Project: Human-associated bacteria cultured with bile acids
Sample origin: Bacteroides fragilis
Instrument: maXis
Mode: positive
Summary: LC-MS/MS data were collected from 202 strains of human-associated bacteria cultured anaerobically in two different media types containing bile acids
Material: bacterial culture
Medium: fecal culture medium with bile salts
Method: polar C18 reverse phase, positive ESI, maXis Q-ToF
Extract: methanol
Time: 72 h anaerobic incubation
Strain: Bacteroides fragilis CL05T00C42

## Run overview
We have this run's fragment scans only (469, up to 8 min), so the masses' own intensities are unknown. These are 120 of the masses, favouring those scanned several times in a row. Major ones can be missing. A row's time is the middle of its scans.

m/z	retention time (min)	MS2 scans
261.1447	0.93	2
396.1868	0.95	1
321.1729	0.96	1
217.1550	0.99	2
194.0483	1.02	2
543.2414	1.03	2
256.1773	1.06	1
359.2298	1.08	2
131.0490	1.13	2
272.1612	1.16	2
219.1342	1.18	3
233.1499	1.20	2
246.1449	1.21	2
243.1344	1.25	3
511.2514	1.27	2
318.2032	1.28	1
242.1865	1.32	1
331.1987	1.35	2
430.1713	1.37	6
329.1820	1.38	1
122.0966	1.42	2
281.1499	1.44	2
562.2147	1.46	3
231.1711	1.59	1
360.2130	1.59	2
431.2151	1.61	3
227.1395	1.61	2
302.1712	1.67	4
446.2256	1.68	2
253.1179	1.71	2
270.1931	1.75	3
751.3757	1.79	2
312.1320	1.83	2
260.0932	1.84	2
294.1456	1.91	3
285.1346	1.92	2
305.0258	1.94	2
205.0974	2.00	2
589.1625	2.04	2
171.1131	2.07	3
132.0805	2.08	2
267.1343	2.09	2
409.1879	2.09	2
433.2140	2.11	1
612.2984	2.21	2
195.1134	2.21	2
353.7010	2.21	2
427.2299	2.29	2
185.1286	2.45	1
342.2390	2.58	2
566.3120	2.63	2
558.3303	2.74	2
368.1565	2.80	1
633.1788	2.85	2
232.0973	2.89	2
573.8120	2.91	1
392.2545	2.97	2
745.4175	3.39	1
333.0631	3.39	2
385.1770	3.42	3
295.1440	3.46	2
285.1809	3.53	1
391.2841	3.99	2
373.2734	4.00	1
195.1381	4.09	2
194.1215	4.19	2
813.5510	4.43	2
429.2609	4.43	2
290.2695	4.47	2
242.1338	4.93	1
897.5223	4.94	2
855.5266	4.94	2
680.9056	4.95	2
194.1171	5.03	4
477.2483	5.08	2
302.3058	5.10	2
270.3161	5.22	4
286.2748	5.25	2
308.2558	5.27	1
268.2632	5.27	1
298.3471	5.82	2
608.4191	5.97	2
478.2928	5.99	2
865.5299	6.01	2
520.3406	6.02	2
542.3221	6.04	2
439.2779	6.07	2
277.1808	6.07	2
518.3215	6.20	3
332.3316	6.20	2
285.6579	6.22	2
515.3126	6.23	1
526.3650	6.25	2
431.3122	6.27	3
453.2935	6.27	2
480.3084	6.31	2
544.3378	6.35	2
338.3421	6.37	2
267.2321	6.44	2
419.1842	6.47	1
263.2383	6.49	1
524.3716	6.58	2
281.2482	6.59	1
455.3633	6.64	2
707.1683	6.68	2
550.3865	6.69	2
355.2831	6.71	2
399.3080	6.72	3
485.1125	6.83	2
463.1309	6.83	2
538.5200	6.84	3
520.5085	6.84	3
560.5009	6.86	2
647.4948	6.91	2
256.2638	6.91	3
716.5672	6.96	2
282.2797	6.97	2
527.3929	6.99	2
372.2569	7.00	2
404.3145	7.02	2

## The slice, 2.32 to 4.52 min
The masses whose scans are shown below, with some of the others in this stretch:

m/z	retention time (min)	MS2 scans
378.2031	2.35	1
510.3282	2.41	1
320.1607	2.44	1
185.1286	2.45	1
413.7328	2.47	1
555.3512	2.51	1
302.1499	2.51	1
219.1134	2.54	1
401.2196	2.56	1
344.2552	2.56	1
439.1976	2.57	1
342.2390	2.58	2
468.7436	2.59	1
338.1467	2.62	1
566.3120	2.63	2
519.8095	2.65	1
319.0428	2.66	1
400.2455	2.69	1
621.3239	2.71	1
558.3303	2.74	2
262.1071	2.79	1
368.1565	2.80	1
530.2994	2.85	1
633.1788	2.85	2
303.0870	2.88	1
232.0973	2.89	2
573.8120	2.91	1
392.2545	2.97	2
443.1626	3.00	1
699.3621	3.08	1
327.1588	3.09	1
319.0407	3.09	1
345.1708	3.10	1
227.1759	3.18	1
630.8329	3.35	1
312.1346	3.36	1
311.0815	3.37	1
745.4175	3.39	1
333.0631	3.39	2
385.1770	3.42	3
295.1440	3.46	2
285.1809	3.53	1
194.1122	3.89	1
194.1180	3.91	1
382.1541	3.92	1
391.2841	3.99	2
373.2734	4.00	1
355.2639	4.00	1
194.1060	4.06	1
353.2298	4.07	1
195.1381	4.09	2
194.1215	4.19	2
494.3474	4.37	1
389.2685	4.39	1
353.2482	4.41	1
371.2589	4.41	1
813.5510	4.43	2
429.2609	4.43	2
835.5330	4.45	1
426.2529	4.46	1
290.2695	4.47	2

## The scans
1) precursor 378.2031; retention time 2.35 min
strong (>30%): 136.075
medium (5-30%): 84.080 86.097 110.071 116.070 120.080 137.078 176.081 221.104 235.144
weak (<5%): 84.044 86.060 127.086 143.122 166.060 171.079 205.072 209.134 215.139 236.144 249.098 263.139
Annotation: Likely Tyr-Val-Pro, CC(C)C(NC(=O)C(N)Cc1ccc(O)cc1)C(=O)N1CCCC1C(=O)O or a close isomer (C19H27N3O5, [M+H]+). Class: Carboxylic acids and derivatives.
Peak formulas, by exact mass: 235.144: C13H19N2O2+ (loss of C6H9NO3); 221.104: C12H15NO3+•; 176.081: C9H10N3O+; 136.075: C8H10NO+; 120.080: C8H10N+; 116.070: C5H10NO2+; 110.071: C5H8N3+

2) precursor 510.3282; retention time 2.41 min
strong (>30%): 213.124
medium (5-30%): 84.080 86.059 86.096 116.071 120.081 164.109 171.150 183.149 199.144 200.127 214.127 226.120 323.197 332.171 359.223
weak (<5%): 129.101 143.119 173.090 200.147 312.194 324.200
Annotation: Likely CC(C)C(N)C(=O)NC(C(=O)NC(C(=O)N1CCCC1C(=O)N1CCCC1C(=O)O)C(C)C)C(C)C or a close isomer (C25H43N5O6, [M+H]+).
Peak formulas, by exact mass: 323.197: C17H27N2O4+ (loss of C8H17N3O2); 213.124: C10H17N2O3+; 200.127: C10H18NO3+; 199.144: C10H19N2O2+; 183.149: C10H19N2O+; 171.150: C9H19N2O+; 120.081: C8H10N+; 116.071: C5H10NO2+; 86.096: C5H12N+; 86.059: C4H8NO+; 84.080: C5H10N+

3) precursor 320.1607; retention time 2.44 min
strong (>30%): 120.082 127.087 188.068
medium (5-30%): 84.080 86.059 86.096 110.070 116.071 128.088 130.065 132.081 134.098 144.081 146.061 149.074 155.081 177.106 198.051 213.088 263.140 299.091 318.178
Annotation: Tentative composition C16H22N3O4+. This scan alone may not settle the call.

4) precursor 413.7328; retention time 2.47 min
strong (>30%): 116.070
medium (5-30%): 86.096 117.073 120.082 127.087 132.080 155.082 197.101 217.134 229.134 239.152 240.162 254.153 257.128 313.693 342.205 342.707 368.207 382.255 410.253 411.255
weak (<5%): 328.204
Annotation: Small ions: 155.082 C7H11N2O2+, 132.080 C9H10N+, 116.070 C5H10NO2+, 86.096 C5H12N+. No confident formula. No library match.

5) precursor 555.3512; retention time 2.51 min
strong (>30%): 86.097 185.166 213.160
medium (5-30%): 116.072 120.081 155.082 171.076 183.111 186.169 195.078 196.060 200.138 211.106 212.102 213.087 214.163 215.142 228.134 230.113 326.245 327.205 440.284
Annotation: Ion C26H47N6O7+, likely [M+H]+ of C26H46N6O7; structure open. Class: Polypeptides.
Peak formulas, by exact mass: 440.284: C21H38N5O5+ (loss of C5H9NO2); 230.113: C9H16N3O4+; 228.134: C10H18N3O3+; 215.142: C15H19O+; 212.102: C9H14N3O3+; 200.138: C9H18N3O2+; 196.060: C9H10NO4+; 195.078: C12H9N3+•; 183.111: C7H13N5O+•; 171.076: C7H11N2O3+; 155.082: C7H11N2O2+; 120.081: C8H10N+; 86.097: C5H12N+

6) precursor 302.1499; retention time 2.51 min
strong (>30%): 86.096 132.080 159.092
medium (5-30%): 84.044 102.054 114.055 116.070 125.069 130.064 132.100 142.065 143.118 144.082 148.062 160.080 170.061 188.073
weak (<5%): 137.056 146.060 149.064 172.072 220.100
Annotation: Likely trp-pro, NC(Cc1c[nH]c2ccccc12)C(=O)N1CCCC1C(=O)O or a close isomer (C16H19N3O3, [M+H]+). Class: Carboxylic acids and derivatives.
Peak formulas, by exact mass: 170.061: C11H8NO+ (loss of C5H12N2O2); 159.092: C10H11N2+ (loss of C6H9NO3); 143.118: C7H15N2O+ (loss of C9H5NO2); 142.065: C10H8N+ (loss of C6H12N2O3); 132.080: C9H10N+ (loss of C7H10N2O3); 116.070: C5H10NO2+ (loss of C11H10N2O); 114.055: C5H8NO2+ (loss of C11H12N2O); 86.096: C5H12N+; 84.044: C4H6NO+

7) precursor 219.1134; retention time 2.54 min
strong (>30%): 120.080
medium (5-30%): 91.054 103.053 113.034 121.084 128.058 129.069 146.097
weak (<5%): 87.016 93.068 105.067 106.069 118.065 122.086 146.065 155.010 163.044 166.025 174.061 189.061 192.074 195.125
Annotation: Ion C12H15N2O2+, likely [M+H]+ of C12H14N2O2; structure open. Class: Carboxylic acids and derivatives. This scan alone may not settle the call.
Peak formulas, by exact mass: 146.097: C10H12N+ (loss of C2H3NO2); 129.069: C10H9+ (loss of C2H6N2O2); 120.080: C8H10N+ (loss of C4H5NO2); 118.065: C8H8N+ (loss of C4H7NO2); 113.034: C4H5N2O2+ (loss of C8H10); 91.054: C7H7+ (loss of C5H8N2O2)
Possible structures for C12H14N2O2 [M+H]+ (probability): Cyclo(L-Phe-Ala), CC1NC(=O)C(Cc2ccccc2)NC1=O, p=0.47; none of these, p=0.53

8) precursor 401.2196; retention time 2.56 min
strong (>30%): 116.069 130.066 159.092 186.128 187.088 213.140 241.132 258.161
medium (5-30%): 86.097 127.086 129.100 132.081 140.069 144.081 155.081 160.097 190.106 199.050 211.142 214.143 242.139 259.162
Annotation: Likely CC(C)C(NC(=O)C(N)Cc1c[nH]c2ccccc12)C(=O)N1CCCC1C(=O)O or a close isomer (C21H28N4O4, [M+H]+). Class: Carboxylic acids and derivatives.
Peak formulas, by exact mass: 258.161: C17H22O2+•; 242.139: C12H20NO4+ (loss of C9H9N3); 241.132: C15H17N2O+ (loss of C6H12N2O3); 199.050: C11H7N2O2+; 190.106: C8H16NO4+; 186.128: C13H16N+; 159.092: C10H11N2+; 155.081: C7H11N2O2+; 144.081: C10H10N+; 140.069: C5H8N4O+•; 132.081: C9H10N+; 130.066: C9H8N+; 127.086: C6H11N2O+; 86.097: C5H12N+

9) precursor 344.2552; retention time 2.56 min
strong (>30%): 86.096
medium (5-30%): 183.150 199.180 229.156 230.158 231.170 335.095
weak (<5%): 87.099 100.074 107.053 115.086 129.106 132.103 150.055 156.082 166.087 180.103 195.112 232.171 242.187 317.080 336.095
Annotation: Ion formula C17H34N3O4+; adduct and structure open. This scan alone may not settle the call.
Peak formulas, by exact mass: 231.170: C11H23N2O3+ (loss of C6H11NO); 199.180: C11H23N2O+ (loss of C6H11NO3); 156.082: C11H10N+; 86.096: C5H12N+
Possible structures for C17H33N3O4 [M+H]+ (probability): Leu-Leu-Val, CC(C)CC(N)C(=O)NC(CC(C)C)C(=O)NC(C(=O)O)C(C)C, p=0.14; Ile-Ile-Val, CCC(C)C(N)C(=O)NC(C(=O)NC(C(=O)O)C(C)C)C(C)CC, p=0.10; Leu-Ile-Val, CCC(C)C(NC(=O)C(N)CC(C)C)C(=O)NC(C(=O)O)C(C)C, p=0.09; Ile-Leu-Val, CCC(C)C(N)C(=O)NC(CC(C)C)C(=O)NC(C(=O)O)C(C)C, p=0.05; none of these, p=0.62

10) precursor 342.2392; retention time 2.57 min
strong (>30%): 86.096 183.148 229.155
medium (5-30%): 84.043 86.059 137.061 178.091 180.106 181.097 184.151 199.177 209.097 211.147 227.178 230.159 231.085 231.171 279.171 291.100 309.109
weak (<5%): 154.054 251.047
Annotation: Tentatively diprotin A, CCC(C)C(N)C(=O)N1CCCC1C(=O)NC(C(=O)O)C(C)CC or a related isomer (C17H31N3O4, [M+H]+). Class: Carboxylic acids and derivatives.
Peak formulas, by exact mass: 279.171: C15H23N2O3+; 229.155: C11H21N2O3+ (loss of C6H11NO); 183.148: C10H19N2O+ (loss of C7H13NO3); 181.097: C9H13N2O2+ (loss of C8H19NO2); 86.096: C5H12N+
Possible structures for C17H31N3O4 [M+H]+ (probability): diprotin A, CCC(C)C(N)C(=O)N1CCCC1C(=O)NC(C(=O)O)C(C)CC, p=0.23; Leu-Pro-Ile, CCC(C)C(NC(=O)C1CCCN1C(=O)C(N)CC(C)C)C(=O)O, p=0.04; none of these, p=0.73

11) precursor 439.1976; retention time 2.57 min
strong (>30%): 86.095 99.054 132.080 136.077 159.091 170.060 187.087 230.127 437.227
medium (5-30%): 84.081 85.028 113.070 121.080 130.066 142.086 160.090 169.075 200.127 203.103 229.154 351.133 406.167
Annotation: Ion C23H27N4O5+, likely [M+H]+ of C23H26N4O5; structure open.
Peak formulas, by exact mass: 351.133: C20H19N2O4+ (loss of C3H8N2O); 230.127: C13H16N3O+; 229.154: C11H21N2O3+; 203.103: C8H15N2O4+; 200.127: C10H18NO3+; 187.087: C11H11N2O+; 170.060: C11H8NO+; 159.091: C10H11N2+; 142.086: C7H12NO2+; 130.066: C9H8N+; 99.054: C4H7N2O+; 85.028: C4H5O2+; 84.081: C5H10N+
Possible structures for C23H26N4O5 [M+H]+ (probability): CC(N)C(=O)NC(Cc1c[nH]c2ccccc12)C(=O)NC(Cc1ccc(O)cc1)C(=O)O, p=0.14; CC(NC(=O)C(N)Cc1c[nH]c2ccccc12)C(=O)NC(Cc1ccc(O)cc1)C(=O)O, p=0.05; Cc1ccc([N+](=O)[O-])cc1NC(=O)C(Cc1c[nH]c2ccccc12)NC(=O)OC(C)(C)C, p=0.04; none of these, p=0.77

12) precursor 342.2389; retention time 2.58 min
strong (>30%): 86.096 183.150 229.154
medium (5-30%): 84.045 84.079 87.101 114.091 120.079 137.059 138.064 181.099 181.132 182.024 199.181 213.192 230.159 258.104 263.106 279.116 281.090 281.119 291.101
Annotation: Ion C17H32N3O4+, likely [M+H]+ of C17H31N3O4; structure open. Class: Carboxylic acids and derivatives.
Peak formulas, by exact mass: 229.154: C11H21N2O3+ (loss of C6H11NO); 137.059: C8H9O2+; 114.091: C6H12NO+; 86.096: C5H12N+; 84.045: C4H6NO+
Possible structures for C17H31N3O4 [M+H]+ (probability): Ile-Ile-Pro, CCC(C)C(N)C(=O)NC(C(=O)N1CCCC1C(=O)O)C(C)CC, p=0.14; diprotin A, CCC(C)C(N)C(=O)N1CCCC1C(=O)NC(C(=O)O)C(C)CC, p=0.10; Ile-Leu-Pro, CCC(C)C(N)C(=O)NC(CC(C)C)C(=O)N1CCCC1C(=O)O, p=0.07; Ile-Pro-Leu, CCC(C)C(N)C(=O)N1CCCC1C(=O)NC(CC(C)C)C(=O)O, p=0.03; none of these, p=0.66

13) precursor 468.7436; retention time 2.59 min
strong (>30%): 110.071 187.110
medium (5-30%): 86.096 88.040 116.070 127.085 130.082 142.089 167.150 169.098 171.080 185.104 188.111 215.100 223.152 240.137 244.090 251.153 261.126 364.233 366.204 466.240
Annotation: Small ions: 116.070 C5H10NO2+, 110.071 C5H8N3+, 86.096 C5H12N+. No confident formula. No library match.

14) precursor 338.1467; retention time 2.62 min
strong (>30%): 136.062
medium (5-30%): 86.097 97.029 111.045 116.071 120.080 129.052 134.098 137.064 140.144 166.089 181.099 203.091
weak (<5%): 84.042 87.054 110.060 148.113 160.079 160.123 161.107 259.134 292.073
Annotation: Ion C14H20N5O5+, likely [M+H]+ of C14H19N5O5; structure open. Class: Purine nucleosides.
Peak formulas, by exact mass: 203.091: C9H15O5+ (loss of C5H5N5); 161.107: C10H13N2+ (loss of C4H7N3O5); 136.062: C5H6N5+; 120.080: C8H10N+; 116.071: C5H10NO2+; 111.045: C6H7O2+; 110.060: C6H8NO+; 97.029: C5H5O2+; 86.097: C5H12N+
Possible structures for C14H19N5O5 [M+H]+ (probability): CCCC(=O)OCC1OC(n2cnc3c(N)ncnc32)C(O)C1O, p=0.11; CCCC(=O)OC1C(O)C(CO)OC1n1cnc2c(N)ncnc21, p=0.11; CCOC(=O)CCC1OC(n2cnc3c(N)ncnc32)C(O)C1O, p=0.09; CCOC1(C)OC2C(CO)OC(n3cnc4c(N)ncnc43)C2O1, p=0.06; CC(C)C(=O)OC1C(CO)OC(n2cnc3c(N)ncnc32)C1O, p=0.03; none of these, p=0.60

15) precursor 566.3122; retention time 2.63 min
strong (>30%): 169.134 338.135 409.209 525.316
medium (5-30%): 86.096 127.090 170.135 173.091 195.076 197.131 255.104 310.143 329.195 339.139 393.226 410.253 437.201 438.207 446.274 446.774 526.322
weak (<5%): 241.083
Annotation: Small ions: 173.091 C7H13N2O3+, 169.134 C9H17N2O+, 86.096 C5H12N+. No confident formula. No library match.

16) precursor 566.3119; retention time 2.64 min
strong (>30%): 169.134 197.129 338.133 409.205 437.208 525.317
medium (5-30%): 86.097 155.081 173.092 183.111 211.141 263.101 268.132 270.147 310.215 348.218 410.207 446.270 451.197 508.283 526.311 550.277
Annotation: Small ions: 173.092 C7H13N2O3+, 169.134 C9H17N2O+, 155.081 C7H11N2O2+, 86.097 C5H12N+. No confident formula. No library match.

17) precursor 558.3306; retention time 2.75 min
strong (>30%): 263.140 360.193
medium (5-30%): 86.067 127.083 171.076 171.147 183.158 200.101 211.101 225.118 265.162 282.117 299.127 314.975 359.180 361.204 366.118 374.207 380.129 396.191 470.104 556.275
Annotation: Tentatively CC(C)C(N)C(=O)NC(C(=O)N1CCCC1C(=O)N1CCCC1C(=O)NC(Cc1ccccc1)C(=O)O)C(C)C or a related isomer (C29H43N5O6, [M+H]+). This scan alone may not settle the call.
Peak formulas, by exact mass: 396.191: C22H26N3O4+ (loss of C7H18N2O2); 374.207: C20H28N3O4+ (loss of C9H16N2O2); 263.140: C14H19N2O3+; 225.118: C6H17N4O5+; 171.076: C7H11N2O3+
Possible structures for C29H43N5O6 [M+H]+ (probability): CC(C)C(N)C(=O)NC(C(=O)N1CCCC1C(=O)N1CCCC1C(=O)NC(Cc1ccccc1)C(=O)O)C(C)C, p=0.36; none of these, p=0.64

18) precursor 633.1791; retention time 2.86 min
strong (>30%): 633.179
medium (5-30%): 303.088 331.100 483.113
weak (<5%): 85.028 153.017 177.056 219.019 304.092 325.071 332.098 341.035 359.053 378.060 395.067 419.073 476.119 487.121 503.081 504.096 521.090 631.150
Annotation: Ion formula C28H34NaO15+; adduct and structure open. This scan alone may not settle the call.

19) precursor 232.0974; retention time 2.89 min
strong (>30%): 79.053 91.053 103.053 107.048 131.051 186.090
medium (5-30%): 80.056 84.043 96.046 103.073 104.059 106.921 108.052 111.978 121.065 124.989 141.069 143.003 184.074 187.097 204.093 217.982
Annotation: Ion C13H14NO3+, likely [M+H]+ of C13H13NO3; structure open.

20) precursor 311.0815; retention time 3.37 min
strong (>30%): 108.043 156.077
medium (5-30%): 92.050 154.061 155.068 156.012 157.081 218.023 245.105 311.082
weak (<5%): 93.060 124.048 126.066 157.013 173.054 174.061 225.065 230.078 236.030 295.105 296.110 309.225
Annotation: Neutral formula C12H14N4O4S ([M+H]+); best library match Sulfadimethoxine, SMILES COc1cc(NS(=O)(=O)c2ccc(N)cc2)nc(OC)n1. Ambiguous: Sulfadoxine (COc1ncnc(NS(=O)(=O)c2ccc(N)cc2)c1OC) fits too. Class: Benzenoids > Benzene and substituted derivatives.
Peak formulas, by exact mass: 311.082: precursor; 218.023: C6H8N3O4S+ (loss of C6H7N); 156.077: C6H10N3O2+ (loss of C6H5NO2S); 156.012: C6H6NO2S+ (loss of C6H9N3O2); 154.061: C6H8N3O2+ (loss of C6H7NO2S); 126.066: C5H8N3O+ (loss of C7H7NO3S); 108.043: C4H4N4+•; 92.050: C6H6N+

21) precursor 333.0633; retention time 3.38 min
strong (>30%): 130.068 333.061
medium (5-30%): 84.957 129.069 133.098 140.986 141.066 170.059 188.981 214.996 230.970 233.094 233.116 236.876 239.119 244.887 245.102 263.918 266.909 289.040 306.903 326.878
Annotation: Elutes with scan 20, and together they fit one molecule, C12H14N4O4S, as [M+H]+ there and [M+Na]+ here. That would make the ion C12H14N4NaO4S+.

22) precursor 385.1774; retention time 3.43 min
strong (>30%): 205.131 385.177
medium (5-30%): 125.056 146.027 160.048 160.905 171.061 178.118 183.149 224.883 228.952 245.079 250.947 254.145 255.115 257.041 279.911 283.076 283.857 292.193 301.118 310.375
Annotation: Tentative composition C21H25N2O5+. This scan alone may not settle the call.

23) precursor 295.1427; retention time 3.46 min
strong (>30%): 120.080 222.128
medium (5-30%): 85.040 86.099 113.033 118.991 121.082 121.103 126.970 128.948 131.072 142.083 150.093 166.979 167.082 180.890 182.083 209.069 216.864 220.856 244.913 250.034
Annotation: Tentative composition C18H19N2O2+. This scan alone may not settle the call.
Peak formulas, by exact mass: 222.128: C16H16N+ (loss of C2H3NO2); 167.082: C8H11N2O2+ (loss of C10H8); 120.080: C8H10N+ (loss of C10H9NO2); 85.040: C3H5N2O+

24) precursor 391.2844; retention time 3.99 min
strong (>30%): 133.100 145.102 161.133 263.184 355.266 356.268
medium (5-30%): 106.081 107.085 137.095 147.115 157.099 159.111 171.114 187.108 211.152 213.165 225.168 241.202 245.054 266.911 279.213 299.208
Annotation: Ion formula C24H39O4+; adduct and structure open. Much of the strong signal is not assigned to this ion.

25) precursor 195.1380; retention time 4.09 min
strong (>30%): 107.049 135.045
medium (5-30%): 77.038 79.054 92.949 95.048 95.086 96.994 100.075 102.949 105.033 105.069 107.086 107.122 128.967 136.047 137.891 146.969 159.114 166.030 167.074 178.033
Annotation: Ion C12H19O2+, likely [M+H]+ of C12H18O2; structure open.
Peak formulas, by exact mass: 107.086: C8H11+ (loss of C4H8O2); 107.049: C7H7O+ (loss of C5H12O); 105.069: C8H9+ (loss of C4H10O2); 105.033: C7H5O+; 95.086: C7H11+ (loss of C5H8O2); 95.048: C6H7O+ (loss of C6H12O); 79.054: C6H7+ (loss of C6H12O2); 77.038: C6H5+ (loss of C6H14O2)
Possible structures for C12H18O2 [M+H]+ (probability): Sedanolide, CCCCC1OC(=O)C2=CCCCC21, p=0.46; 4-(6-hydroxyhexyl)phenol, OCCCCCCc1ccc(O)cc1, p=0.04; 2-(4-ethoxyphenyl)-2-methylpropan-1-ol, CCOc1ccc(C(C)(C)CO)cc1, p=0.03; none of these, p=0.47

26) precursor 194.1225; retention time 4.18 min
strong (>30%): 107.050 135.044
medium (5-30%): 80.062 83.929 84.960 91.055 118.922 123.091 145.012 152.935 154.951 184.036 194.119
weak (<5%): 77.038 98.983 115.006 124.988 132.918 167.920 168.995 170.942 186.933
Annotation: No confident formula. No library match.

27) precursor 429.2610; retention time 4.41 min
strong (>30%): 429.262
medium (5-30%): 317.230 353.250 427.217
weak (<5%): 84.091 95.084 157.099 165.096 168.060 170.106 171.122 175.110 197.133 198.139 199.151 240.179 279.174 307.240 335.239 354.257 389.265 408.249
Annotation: Tentative composition C24H38NaO5+.

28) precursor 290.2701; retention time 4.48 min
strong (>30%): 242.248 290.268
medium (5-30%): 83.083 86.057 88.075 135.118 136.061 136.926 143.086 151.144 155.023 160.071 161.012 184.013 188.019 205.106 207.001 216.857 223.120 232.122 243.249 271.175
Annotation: Ion formula C16H36NO3+; adduct and structure open. This scan alone may not settle the call.
Peak formulas, by exact mass: 290.268: precursor; 242.248: C15H32NO+ (loss of CH4O2); 88.075: C4H10NO+

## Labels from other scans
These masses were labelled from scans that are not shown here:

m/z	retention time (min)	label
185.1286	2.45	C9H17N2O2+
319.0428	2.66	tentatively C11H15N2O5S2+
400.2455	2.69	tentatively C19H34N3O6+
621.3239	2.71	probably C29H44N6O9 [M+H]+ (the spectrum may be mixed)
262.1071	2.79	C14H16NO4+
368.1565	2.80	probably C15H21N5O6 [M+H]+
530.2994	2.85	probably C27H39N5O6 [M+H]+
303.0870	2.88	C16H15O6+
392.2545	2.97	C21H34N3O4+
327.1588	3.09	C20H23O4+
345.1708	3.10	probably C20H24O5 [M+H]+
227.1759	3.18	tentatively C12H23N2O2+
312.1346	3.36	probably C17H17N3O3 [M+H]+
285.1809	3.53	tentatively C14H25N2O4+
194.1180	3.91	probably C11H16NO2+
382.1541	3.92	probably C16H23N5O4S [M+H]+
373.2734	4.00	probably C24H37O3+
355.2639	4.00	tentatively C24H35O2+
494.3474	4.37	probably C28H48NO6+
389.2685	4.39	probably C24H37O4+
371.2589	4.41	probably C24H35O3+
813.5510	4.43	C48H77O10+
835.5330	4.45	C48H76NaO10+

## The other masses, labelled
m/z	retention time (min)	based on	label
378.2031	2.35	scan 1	likely Tyr-Val-Pro or an isomer, C19H27N3O5 [M+H]+
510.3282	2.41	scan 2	likely CC(C)C(N)C(=O)NC(C(=O)NC(C(=O)N1CCCC1C(=O)N1CCCC1C(=O)O)C(C)C)C(C)C or an isomer, C25H43N5O6 [M+H]+
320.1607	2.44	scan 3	tentatively C16H22N3O4+
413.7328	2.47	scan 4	unknown
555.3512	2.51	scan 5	probably C26H46N6O7 [M+H]+
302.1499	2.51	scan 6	likely trp-pro or an isomer, C16H19N3O3 [M+H]+
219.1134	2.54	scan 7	probably C12H14N2O2 [M+H]+
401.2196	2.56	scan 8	likely CC(C)C(NC(=O)C(N)Cc1c[nH]c2ccccc12)C(=O)N1CCCC1C(=O)O or an isomer, C21H28N4O4 [M+H]+
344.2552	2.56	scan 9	probably C17H34N3O4+
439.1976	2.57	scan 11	probably C23H26N4O5 [M+H]+
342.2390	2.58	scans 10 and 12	tentatively diprotin A or an isomer, C17H31N3O4 [M+H]+
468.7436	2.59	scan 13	unknown
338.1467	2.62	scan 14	probably C14H19N5O5 [M+H]+
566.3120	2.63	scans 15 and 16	unknown
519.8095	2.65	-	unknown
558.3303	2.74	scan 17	tentatively CC(C)C(N)C(=O)NC(C(=O)N1CCCC1C(=O)N1CCCC1C(=O)NC(Cc1ccccc1)C(=O)O)C(C)C or an isomer, C29H43N5O6 [M+H]+
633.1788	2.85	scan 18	probably C28H34NaO15+
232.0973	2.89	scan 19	probably C13H13NO3 [M+H]+
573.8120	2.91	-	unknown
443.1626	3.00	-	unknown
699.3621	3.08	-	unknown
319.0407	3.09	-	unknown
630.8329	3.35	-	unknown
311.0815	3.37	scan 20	putatively Sulfadimethoxine or an isomer, C12H14N4O4S [M+H]+, often an added standard
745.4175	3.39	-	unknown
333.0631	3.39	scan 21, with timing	probably [M+Na]+ of the molecule that gives 311.0815 (putatively Sulfadimethoxine or an isomer), often an added standard
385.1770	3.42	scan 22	tentatively C21H25N2O5+
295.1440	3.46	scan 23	tentatively C18H19N2O2+
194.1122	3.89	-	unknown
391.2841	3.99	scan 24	probably C24H39O4+ (the spectrum may be mixed)
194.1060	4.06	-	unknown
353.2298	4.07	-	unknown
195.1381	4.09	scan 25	probably C12H18O2 [M+H]+
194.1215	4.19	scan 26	unknown
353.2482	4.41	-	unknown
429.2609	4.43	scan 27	tentatively C24H38NaO5+
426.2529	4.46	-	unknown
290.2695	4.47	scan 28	probably C16H36NO3+

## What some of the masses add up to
- At 3.37 min, 2 masses probably come from one molecule, putatively Sulfadimethoxine or an isomer (C12H14N4O4S), often an added standard: 311.0815 [M+H]+ and 333.0631 [M+Na]+.